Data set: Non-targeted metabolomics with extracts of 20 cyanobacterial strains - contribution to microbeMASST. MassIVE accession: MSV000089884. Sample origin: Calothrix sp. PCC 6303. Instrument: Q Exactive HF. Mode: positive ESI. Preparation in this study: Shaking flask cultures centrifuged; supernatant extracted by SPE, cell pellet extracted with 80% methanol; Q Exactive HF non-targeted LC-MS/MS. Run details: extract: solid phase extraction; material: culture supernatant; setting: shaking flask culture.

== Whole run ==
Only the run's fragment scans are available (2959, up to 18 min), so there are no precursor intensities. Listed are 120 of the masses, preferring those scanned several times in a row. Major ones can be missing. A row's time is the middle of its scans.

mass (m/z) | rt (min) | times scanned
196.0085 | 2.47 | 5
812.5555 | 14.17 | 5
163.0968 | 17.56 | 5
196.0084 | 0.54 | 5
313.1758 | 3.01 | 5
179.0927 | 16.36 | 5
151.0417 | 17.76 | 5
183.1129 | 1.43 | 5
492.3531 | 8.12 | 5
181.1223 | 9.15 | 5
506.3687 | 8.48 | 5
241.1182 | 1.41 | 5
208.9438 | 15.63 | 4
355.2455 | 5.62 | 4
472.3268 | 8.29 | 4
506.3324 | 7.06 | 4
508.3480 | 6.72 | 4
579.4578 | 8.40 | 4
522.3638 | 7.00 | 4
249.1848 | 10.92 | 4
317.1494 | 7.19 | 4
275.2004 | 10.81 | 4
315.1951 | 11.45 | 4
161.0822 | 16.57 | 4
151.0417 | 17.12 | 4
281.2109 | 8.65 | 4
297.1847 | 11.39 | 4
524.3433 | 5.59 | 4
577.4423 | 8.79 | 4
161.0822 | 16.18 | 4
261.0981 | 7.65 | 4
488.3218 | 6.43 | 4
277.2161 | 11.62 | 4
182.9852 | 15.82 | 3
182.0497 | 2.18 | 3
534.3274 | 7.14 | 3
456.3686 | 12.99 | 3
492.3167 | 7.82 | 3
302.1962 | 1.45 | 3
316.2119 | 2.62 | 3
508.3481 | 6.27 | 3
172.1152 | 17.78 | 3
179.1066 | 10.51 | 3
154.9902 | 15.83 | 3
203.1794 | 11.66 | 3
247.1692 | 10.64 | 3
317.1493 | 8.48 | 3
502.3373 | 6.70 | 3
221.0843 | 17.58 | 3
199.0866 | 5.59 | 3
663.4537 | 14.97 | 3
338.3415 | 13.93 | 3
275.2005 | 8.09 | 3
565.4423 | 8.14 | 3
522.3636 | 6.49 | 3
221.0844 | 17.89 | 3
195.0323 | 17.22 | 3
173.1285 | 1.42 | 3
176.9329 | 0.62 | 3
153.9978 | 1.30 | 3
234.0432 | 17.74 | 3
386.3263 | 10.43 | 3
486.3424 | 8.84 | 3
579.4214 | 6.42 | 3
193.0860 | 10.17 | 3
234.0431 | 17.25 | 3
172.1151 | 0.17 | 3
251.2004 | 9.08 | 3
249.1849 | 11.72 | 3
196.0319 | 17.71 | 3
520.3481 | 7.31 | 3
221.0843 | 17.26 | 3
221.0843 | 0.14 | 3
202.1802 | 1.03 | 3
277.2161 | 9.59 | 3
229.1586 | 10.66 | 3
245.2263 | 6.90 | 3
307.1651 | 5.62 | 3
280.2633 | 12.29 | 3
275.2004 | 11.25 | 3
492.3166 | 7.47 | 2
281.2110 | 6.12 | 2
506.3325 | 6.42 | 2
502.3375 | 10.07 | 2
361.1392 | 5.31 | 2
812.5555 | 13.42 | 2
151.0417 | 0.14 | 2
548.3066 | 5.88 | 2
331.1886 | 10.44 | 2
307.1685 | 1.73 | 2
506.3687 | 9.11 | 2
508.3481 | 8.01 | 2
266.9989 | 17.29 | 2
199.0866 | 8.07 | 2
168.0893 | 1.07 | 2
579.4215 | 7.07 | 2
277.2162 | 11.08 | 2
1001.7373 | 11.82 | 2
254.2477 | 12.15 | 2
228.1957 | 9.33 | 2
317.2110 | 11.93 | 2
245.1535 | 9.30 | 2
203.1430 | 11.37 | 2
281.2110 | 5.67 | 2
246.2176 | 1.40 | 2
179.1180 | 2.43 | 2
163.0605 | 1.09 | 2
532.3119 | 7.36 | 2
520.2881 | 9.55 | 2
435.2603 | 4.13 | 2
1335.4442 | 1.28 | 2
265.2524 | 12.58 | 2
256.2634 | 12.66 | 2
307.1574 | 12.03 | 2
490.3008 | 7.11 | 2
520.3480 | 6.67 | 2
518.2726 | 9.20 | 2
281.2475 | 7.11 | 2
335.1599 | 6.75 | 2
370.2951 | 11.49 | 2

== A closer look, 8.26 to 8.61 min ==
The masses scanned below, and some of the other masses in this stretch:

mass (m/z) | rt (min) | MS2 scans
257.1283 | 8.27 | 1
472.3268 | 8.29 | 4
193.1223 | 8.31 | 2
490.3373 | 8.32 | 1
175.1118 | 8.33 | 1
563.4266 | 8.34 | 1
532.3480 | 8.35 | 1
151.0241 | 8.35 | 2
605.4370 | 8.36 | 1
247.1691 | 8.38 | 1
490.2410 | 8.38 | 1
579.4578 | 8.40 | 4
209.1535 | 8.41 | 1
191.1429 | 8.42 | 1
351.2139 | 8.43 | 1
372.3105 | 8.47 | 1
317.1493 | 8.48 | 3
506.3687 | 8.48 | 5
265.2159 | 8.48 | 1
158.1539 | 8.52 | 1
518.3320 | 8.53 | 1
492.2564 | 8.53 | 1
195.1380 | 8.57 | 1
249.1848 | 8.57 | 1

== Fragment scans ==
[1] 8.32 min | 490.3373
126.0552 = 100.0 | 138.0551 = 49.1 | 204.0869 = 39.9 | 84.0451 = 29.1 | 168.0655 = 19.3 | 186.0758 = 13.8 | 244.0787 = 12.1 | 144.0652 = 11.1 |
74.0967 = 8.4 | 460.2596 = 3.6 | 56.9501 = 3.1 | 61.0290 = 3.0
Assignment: Best ion formula, uncertain: C25H48NO8+. Another ion of the same compound would help confirm this. Estimated probability 0.80.
Fragment ions: 204.0869 C8H14NO5+ | 186.0758 C8H12NO4+ | 168.0655 C8H10NO3+ | 144.0652 C6H10NO3+ | 138.0551 C7H8NO2+ | 126.0552 C6H8NO2+ | 84.0451 C4H6NO+ | 74.0967 C4H12N+

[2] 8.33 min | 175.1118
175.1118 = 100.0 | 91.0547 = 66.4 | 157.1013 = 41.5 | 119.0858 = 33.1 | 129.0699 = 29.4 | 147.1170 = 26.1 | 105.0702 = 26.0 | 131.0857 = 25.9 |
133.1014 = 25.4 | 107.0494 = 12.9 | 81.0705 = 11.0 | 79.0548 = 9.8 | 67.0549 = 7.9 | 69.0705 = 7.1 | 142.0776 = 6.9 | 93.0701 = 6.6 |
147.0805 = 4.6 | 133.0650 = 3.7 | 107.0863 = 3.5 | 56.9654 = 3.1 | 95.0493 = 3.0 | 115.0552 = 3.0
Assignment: Ion formula C12H15O+; adduct and structure open. Estimated probability 1.00.
Fragment ions: 175.1118 C12H15O+ precursor | 157.1013 C12H13+ (loss of H2O) | 147.1170 C11H15+ (loss of CO) | 147.0805 C10H11O+ (loss of C2H4) | 142.0776 C11H10+• | 133.1014 C10H13+ (loss of C2H2O) | 133.0650 C9H9O+ (loss of C3H6) | 131.0857 C10H11+ (loss of C2H4O) | 129.0699 C10H9+ (loss of C2H6O) | 119.0858 C9H11+ (loss of C3H4O) | 115.0552 C9H7+ (loss of C3H8O) | 107.0863 C8H11+ (loss of C4H4O) | 107.0494 C7H7O+ (loss of C5H8) | 105.0702 C8H9+ (loss of C4H6O) | 95.0493 C6H7O+ (loss of C6H8) | 93.0701 C7H9+ (loss of C5H6O) | 91.0547 C7H7+ (loss of C5H8O) | 81.0705 C6H9+ (loss of C6H6O) | 79.0548 C6H7+ (loss of C6H8O) | 69.0705 C5H9+ | 67.0549 C5H7+

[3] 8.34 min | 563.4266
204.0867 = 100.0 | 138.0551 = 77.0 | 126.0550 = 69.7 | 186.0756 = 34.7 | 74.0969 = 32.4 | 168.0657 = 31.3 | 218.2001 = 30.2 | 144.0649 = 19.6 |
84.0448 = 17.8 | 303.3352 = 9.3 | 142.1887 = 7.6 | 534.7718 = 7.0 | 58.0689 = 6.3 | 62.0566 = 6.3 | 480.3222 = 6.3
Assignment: By mass alone: 168.0657 C8H10NO3+, 138.0551 C7H8NO2+, 126.0550 C6H8NO2+, 84.0448 C4H6NO+, 74.0969 C4H12N+. Often a marker: 84.0448 (glutamate or glutamine fragment); isomers are possible. Formula: undetermined. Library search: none.

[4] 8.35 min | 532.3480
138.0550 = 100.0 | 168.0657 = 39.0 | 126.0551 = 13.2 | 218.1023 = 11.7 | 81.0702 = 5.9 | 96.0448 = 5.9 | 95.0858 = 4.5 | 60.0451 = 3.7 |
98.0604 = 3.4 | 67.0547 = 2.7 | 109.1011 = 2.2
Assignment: Best ion formula, uncertain: C27H50NO9+. Estimated probability 0.73.
Fragment ions: 218.1023 C9H16NO5+ | 168.0657 C8H10NO3+ | 138.0550 C7H8NO2+ | 126.0551 C6H8NO2+ | 96.0448 C5H6NO+ | 95.0858 C7H11+ | 81.0702 C6H9+

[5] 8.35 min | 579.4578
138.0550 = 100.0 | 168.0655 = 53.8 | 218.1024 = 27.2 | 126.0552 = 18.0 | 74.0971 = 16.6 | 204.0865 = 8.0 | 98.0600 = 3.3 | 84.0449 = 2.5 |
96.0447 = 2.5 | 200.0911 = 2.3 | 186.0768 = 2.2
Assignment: By mass alone: 168.0655 C8H10NO3+, 138.0550 C7H8NO2+, 126.0552 C6H8NO2+. Formula: undetermined. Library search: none.

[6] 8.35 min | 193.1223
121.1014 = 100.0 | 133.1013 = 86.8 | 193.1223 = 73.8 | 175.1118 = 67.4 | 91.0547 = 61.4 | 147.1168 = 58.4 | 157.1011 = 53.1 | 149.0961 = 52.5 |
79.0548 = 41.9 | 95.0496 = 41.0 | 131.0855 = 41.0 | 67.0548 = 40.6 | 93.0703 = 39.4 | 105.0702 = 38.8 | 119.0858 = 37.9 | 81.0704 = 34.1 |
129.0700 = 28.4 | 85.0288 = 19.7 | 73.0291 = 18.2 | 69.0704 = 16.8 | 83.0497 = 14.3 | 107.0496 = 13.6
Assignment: Ion formula C12H17O2+; adduct and structure open. Estimated probability 1.00.
Fragment ions: 193.1223 C12H17O2+ precursor | 175.1118 C12H15O+ (loss of H2O) | 157.1011 C12H13+ (loss of 2 H2O) | 149.0961 C10H13O+ (loss of C2H4O) | 147.1168 C11H15+ (loss of CH2O2) | 133.1013 C10H13+ (loss of C2H4O2) | 131.0855 C10H11+ (loss of C2H6O2) | 129.0700 C10H9+ | 121.1014 C9H13+ (loss of C3H4O2) | 119.0858 C9H11+ (loss of C3H6O2) | 107.0496 C7H7O+ (loss of C5H10O) | 105.0702 C8H9+ (loss of C4H8O2) | 95.0496 C6H7O+ (loss of C6H10O) | 93.0703 C7H9+ | 91.0547 C7H7+ | 85.0288 C4H5O2+ | 83.0497 C5H7O+ | 81.0704 C6H9+ | 79.0548 C6H7+ | 73.0291 C3H5O2+ | 69.0704 C5H9+ | 67.0548 C5H7+

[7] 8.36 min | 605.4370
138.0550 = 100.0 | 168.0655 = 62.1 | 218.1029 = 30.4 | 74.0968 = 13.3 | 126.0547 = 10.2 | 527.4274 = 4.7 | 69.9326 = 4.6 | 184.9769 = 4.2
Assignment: By mass alone: 168.0655 C8H10NO3+, 138.0550 C7H8NO2+, 126.0547 C6H8NO2+, 74.0968 C4H12N+. Formula: undetermined. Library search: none.

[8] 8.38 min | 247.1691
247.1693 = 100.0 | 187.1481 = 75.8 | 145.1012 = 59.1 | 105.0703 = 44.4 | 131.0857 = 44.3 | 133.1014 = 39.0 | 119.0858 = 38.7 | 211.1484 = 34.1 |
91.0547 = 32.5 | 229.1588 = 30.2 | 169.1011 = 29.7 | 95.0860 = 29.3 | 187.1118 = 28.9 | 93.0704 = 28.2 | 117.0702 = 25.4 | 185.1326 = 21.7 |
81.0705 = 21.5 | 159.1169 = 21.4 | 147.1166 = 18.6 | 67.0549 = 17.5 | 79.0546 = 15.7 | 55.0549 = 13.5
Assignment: Ion formula C16H23O2+; adduct and structure open. Estimated probability 1.00.
Fragment ions: 247.1693 C16H23O2+ precursor | 229.1588 C16H21O+ (loss of H2O) | 211.1484 C16H19+ (loss of 2 H2O) | 187.1481 C14H19+ (loss of C2H4O2) | 187.1118 C13H15O+ (loss of C3H8O) | 185.1326 C14H17+ (loss of C2H6O2) | 169.1011 C13H13+ | 159.1169 C12H15+ (loss of C4H8O2) | 147.1166 C11H15+ | 145.1012 C11H13+ | 133.1014 C10H13+ | 131.0857 C10H11+ | 119.0858 C9H11+ | 117.0702 C9H9+ | 105.0703 C8H9+ | 95.0860 C7H11+ | 93.0704 C7H9+ | 91.0547 C7H7+ | 81.0705 C6H9+ | 79.0546 C6H7+ | 67.0549 C5H7+ | 55.0549 C4H7+

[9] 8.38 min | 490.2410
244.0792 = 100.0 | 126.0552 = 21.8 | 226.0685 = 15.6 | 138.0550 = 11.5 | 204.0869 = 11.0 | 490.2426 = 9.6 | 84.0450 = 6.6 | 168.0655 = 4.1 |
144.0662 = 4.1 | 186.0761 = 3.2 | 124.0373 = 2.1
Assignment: Ion C24H37NNaO8+, likely [M+Na]+ of C24H37NO8; structure open. Estimated probability 0.94.
Fragment ions: 490.2426 C24H37NNaO8+ precursor | 244.0792 C8H15NNaO6+ | 226.0685 C8H13NNaO5+ | 204.0869 C8H14NO5+ | 168.0655 C8H10NO3+ | 144.0662 C6H10NO3+ | 138.0550 C7H8NO2+ | 126.0552 C6H8NO2+ | 84.0450 C4H6NO+

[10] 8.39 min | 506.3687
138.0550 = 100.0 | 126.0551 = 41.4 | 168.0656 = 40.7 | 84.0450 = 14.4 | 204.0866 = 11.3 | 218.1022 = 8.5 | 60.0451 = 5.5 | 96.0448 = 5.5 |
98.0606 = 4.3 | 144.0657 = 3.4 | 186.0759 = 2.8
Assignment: By mass alone: 168.0656 C8H10NO3+, 138.0550 C7H8NO2+, 126.0551 C6H8NO2+, 96.0448 C5H6NO+, 84.0450 C4H6NO+. Formula: undetermined. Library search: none.

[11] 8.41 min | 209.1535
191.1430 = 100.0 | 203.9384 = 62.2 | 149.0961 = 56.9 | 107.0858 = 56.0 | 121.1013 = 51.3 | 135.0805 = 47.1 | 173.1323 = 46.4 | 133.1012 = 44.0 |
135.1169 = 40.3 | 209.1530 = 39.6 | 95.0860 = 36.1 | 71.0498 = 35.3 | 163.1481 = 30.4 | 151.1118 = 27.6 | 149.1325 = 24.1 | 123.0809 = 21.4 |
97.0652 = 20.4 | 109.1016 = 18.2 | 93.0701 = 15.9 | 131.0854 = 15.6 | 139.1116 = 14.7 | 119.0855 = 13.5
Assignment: Ion formula C13H21O2+; adduct and structure open. Estimated probability 1.00.
Chance of each structure for C13H20O2 [M+H]+: 0.19 CC(=O)C=CC12OC1(C)CCCC2(C)C | 0.03 Theaspirone, CC1=CC(=O)CC(C)(C)C12CCC(C)O2 | 0.78 none of these
Fragment ions: 209.1530 C13H21O2+ precursor | 191.1430 C13H19O+ (loss of H2O) | 173.1323 C13H17+ (loss of 2 H2O) | 163.1481 C12H19+ (loss of CH2O2) | 151.1118 C10H15O+ (loss of C3H6O) | 149.1325 C11H17+ (loss of C2H4O2) | 149.0961 C10H13O+ (loss of C3H8O) | 139.1116 C9H15O+ (loss of C4H6O) | 135.1169 C10H15+ (loss of C3H6O2) | 135.0805 C9H11O+ (loss of C4H10O) | 133.1012 C10H13+ (loss of C3H8O2) | 131.0854 C10H11+ | 123.0809 C8H11O+ (loss of C5H10O) | 121.1013 C9H13+ (loss of C4H8O2) | 119.0855 C9H11+ (loss of C4H10O2) | 109.1016 C8H13+ | 107.0858 C8H11+ | 97.0652 C6H9O+ | 95.0860 C7H11+ | 93.0701 C7H9+ | 71.0498 C4H7O+

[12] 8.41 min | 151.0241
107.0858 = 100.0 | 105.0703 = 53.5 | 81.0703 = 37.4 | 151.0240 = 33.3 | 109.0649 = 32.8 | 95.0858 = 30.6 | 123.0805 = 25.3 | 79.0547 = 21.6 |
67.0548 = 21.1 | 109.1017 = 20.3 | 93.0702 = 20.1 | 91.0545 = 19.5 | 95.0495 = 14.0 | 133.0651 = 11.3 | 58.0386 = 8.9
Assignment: Formula: undetermined. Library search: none.

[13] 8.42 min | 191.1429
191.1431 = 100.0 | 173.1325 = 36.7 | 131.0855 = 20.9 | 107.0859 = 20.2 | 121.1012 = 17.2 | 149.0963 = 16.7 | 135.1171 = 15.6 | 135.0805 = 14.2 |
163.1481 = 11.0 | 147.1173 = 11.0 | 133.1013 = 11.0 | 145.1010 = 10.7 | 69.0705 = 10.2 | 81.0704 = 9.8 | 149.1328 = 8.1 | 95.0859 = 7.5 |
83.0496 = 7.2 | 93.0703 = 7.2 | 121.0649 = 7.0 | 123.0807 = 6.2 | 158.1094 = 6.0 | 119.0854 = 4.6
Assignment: Ion formula C13H19O+; adduct and structure open. Estimated probability 1.00.
Fragment ions: 191.1431 C13H19O+ precursor | 173.1325 C13H17+ (loss of H2O) | 163.1481 C12H19+ (loss of CO) | 158.1094 C12H14+• | 149.1328 C11H17+ (loss of C2H2O) | 149.0963 C10H13O+ (loss of C3H6) | 147.1173 C11H15+ (loss of C2H4O) | 145.1010 C11H13+ (loss of C2H6O) | 135.1171 C10H15+ (loss of C3H4O) | 135.0805 C9H11O+ (loss of C4H8) | 133.1013 C10H13+ (loss of C3H6O) | 131.0855 C10H11+ (loss of C3H8O) | 123.0807 C8H11O+ (loss of C5H8) | 121.1012 C9H13+ (loss of C4H6O) | 121.0649 C8H9O+ (loss of C5H10) | 119.0854 C9H11+ (loss of C4H8O) | 107.0859 C8H11+ (loss of C5H8O) | 95.0859 C7H11+ (loss of C6H8O) | 93.0703 C7H9+ (loss of C6H10O) | 83.0496 C5H7O+ | 81.0704 C6H9+ | 69.0705 C5H9+

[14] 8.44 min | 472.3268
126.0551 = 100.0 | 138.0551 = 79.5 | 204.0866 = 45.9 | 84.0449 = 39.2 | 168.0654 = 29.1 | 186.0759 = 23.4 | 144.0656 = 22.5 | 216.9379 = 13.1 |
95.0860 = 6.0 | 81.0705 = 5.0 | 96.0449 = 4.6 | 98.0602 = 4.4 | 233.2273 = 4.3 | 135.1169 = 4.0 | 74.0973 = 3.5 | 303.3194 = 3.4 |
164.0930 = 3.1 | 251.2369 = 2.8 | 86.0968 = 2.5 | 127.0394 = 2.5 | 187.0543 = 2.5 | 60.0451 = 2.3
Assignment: Best ion formula, uncertain: C25H46NO7+. Estimated probability 0.82.
Fragment ions: 233.2273 C17H29+ | 204.0866 C8H14NO5+ | 186.0759 C8H12NO4+ | 168.0654 C8H10NO3+ | 144.0656 C6H10NO3+ | 138.0551 C7H8NO2+ | 126.0551 C6H8NO2+ | 98.0602 C5H8NO+ | 96.0449 C5H6NO+ | 95.0860 C7H11+ | 84.0449 C4H6NO+ | 81.0705 C6H9+

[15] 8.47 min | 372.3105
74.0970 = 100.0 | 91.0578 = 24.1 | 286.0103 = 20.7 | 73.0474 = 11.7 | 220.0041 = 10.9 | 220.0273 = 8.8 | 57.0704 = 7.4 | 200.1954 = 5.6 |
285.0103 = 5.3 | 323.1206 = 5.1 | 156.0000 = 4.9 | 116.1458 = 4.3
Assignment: By mass alone: 74.0970 C4H12N+, 57.0704 C4H9+. Tentative formulas, best first: C21H42NO4+, score 0.34. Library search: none.

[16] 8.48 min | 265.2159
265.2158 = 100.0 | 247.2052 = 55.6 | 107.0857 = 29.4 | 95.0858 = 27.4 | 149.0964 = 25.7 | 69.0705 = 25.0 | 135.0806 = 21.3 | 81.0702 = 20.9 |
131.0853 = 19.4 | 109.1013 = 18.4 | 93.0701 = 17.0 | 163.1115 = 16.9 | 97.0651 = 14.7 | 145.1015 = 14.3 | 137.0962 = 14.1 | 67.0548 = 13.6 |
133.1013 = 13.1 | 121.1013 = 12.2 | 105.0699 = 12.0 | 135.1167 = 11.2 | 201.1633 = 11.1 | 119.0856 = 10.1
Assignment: Ion formula C17H29O2+; adduct and structure open. Estimated probability 1.00. Likely class: Fatty Acyls.
Fragment ions: 265.2158 C17H29O2+ precursor | 247.2052 C17H27O+ (loss of H2O) | 201.1633 C15H21+ | 163.1115 C11H15O+ | 149.0964 C10H13O+ | 145.1015 C11H13+ | 137.0962 C9H13O+ | 135.1167 C10H15+ | 135.0806 C9H11O+ | 133.1013 C10H13+ | 131.0853 C10H11+ | 121.1013 C9H13+ | 119.0856 C9H11+ | 109.1013 C8H13+ | 107.0857 C8H11+ | 105.0699 C8H9+ | 97.0651 C6H9O+ | 95.0858 C7H11+ | 93.0701 C7H9+ | 81.0702 C6H9+ | 69.0705 C5H9+ | 67.0548 C5H7+

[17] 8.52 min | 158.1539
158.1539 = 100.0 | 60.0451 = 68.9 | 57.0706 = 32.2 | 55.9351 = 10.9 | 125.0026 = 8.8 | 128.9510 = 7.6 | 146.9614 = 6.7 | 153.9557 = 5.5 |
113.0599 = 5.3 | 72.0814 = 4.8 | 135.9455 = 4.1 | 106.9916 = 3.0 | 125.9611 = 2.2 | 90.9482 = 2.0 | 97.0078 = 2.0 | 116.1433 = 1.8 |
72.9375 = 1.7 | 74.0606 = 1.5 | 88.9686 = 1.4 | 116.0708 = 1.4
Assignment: Ion C9H20NO+, likely [M+H]+ of C9H19NO; structure open. Estimated probability 0.92.
Fragment ions: 158.1539 C9H20NO+ precursor | 72.0814 C4H10N+ (loss of C5H10O) | 60.0451 C2H6NO+ (loss of C7H14) | 57.0706 C4H9+

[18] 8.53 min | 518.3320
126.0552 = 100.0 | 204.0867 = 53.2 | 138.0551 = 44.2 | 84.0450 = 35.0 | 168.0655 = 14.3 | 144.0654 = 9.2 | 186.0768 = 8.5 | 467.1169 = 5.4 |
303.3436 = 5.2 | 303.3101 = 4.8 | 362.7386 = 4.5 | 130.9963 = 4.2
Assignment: Ion C26H48NO9+, likely [M+H]+ of C26H47NO9; structure open. Estimated probability 0.90. Likely class: Organooxygen compounds.
Fragment ions: 204.0867 C8H14NO5+ | 186.0768 C8H12NO4+ | 168.0655 C8H10NO3+ | 144.0654 C6H10NO3+ | 138.0551 C7H8NO2+ | 126.0552 C6H8NO2+ | 84.0450 C4H6NO+

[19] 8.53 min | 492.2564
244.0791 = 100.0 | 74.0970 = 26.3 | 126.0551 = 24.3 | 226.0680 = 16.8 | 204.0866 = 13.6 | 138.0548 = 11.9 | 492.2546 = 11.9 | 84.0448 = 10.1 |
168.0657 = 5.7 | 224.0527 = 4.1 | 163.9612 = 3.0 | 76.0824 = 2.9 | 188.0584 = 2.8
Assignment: Best ion formula, uncertain: C24H39NNaO8+. Estimated probability 0.65. Likely class: Organooxygen compounds.
Fragment ions: 492.2546 C24H39NNaO8+ precursor | 244.0791 C8H15NNaO6+ | 224.0527 C8H11NNaO5+ | 204.0866 C8H14NO5+ | 168.0657 C8H10NO3+ | 138.0548 C7H8NO2+ | 126.0551 C6H8NO2+ | 84.0448 C4H6NO+ | 74.0970 C4H12N+

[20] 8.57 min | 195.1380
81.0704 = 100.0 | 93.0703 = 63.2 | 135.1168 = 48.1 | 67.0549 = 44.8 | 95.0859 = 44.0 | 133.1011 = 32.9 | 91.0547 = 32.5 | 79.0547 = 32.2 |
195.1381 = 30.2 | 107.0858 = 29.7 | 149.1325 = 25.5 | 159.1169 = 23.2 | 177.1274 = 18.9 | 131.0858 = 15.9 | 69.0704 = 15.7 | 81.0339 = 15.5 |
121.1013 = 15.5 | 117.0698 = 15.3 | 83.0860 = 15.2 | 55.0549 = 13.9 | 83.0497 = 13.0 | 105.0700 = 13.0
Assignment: Ion formula C12H19O2+; adduct and structure open. Estimated probability 1.00.
Fragment ions: 195.1381 C12H19O2+ precursor | 177.1274 C12H17O+ (loss of H2O) | 159.1169 C12H15+ (loss of 2 H2O) | 149.1325 C11H17+ (loss of CH2O2) | 135.1168 C10H15+ (loss of C2H4O2) | 133.1011 C10H13+ (loss of C2H6O2) | 131.0858 C10H11+ | 121.1013 C9H13+ (loss of C3H6O2) | 117.0698 C9H9+ | 107.0858 C8H11+ (loss of C4H8O2) | 105.0700 C8H9+ (loss of C4H10O2) | 95.0859 C7H11+ | 93.0703 C7H9+ | 91.0547 C7H7+ | 83.0860 C6H11+ | 83.0497 C5H7O+ | 81.0704 C6H9+ | 81.0339 C5H5O+ | 79.0547 C6H7+ | 69.0704 C5H9+ | 67.0549 C5H7+ | 55.0549 C4H7+

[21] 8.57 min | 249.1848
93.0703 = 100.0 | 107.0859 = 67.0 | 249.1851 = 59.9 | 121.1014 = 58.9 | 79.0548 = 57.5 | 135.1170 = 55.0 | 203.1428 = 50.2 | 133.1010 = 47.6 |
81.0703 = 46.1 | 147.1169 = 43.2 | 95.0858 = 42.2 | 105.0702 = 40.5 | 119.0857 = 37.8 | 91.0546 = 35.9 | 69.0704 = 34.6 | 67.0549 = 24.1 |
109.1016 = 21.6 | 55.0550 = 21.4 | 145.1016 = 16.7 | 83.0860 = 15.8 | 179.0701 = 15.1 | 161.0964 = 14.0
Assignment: Ion formula C16H25O2+; adduct and structure open. Estimated probability 1.00.
Fragment ions: 249.1851 C16H25O2+ precursor | 203.1428 C14H19O+ (loss of C2H6O) | 161.0964 C11H13O+ (loss of C5H12O) | 147.1169 C11H15+ | 145.1016 C11H13+ | 135.1170 C10H15+ | 133.1010 C10H13+ | 121.1014 C9H13+ | 119.0857 C9H11+ | 109.1016 C8H13+ | 107.0859 C8H11+ | 105.0702 C8H9+ | 95.0858 C7H11+ | 93.0703 C7H9+ | 91.0546 C7H7+ | 83.0860 C6H11+ | 81.0703 C6H9+ | 79.0548 C6H7+ | 69.0704 C5H9+ | 67.0549 C5H7+ | 55.0550 C4H7+

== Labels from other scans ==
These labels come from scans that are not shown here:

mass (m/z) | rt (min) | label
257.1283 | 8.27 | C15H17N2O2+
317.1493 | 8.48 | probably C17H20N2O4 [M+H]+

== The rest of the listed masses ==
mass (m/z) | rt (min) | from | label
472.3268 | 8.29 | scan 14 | tentatively C25H46NO7+
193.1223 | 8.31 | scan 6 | C12H17O2+
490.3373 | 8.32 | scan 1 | tentatively C25H48NO8+
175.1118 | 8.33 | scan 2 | C12H15O+
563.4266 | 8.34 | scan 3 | unlabelled
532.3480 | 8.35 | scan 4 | tentatively C27H50NO9+
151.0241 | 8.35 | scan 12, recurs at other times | unlabelled (perhaps background, or a peak's tail)
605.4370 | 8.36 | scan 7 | unlabelled
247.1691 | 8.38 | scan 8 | C16H23O2+
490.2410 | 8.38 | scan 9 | probably C24H37NO8 [M+Na]+
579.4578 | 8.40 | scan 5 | unlabelled
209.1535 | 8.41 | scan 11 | C13H21O2+
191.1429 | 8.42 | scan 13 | C13H19O+
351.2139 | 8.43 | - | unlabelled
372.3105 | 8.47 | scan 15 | unlabelled
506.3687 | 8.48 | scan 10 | unlabelled
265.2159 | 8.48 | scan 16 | C17H29O2+
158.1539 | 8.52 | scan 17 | probably C9H19NO [M+H]+
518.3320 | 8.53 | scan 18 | probably C26H47NO9 [M+H]+
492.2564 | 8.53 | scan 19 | tentatively C24H39NNaO8+
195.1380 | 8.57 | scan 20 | C12H19O2+
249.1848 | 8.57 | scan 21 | C16H25O2+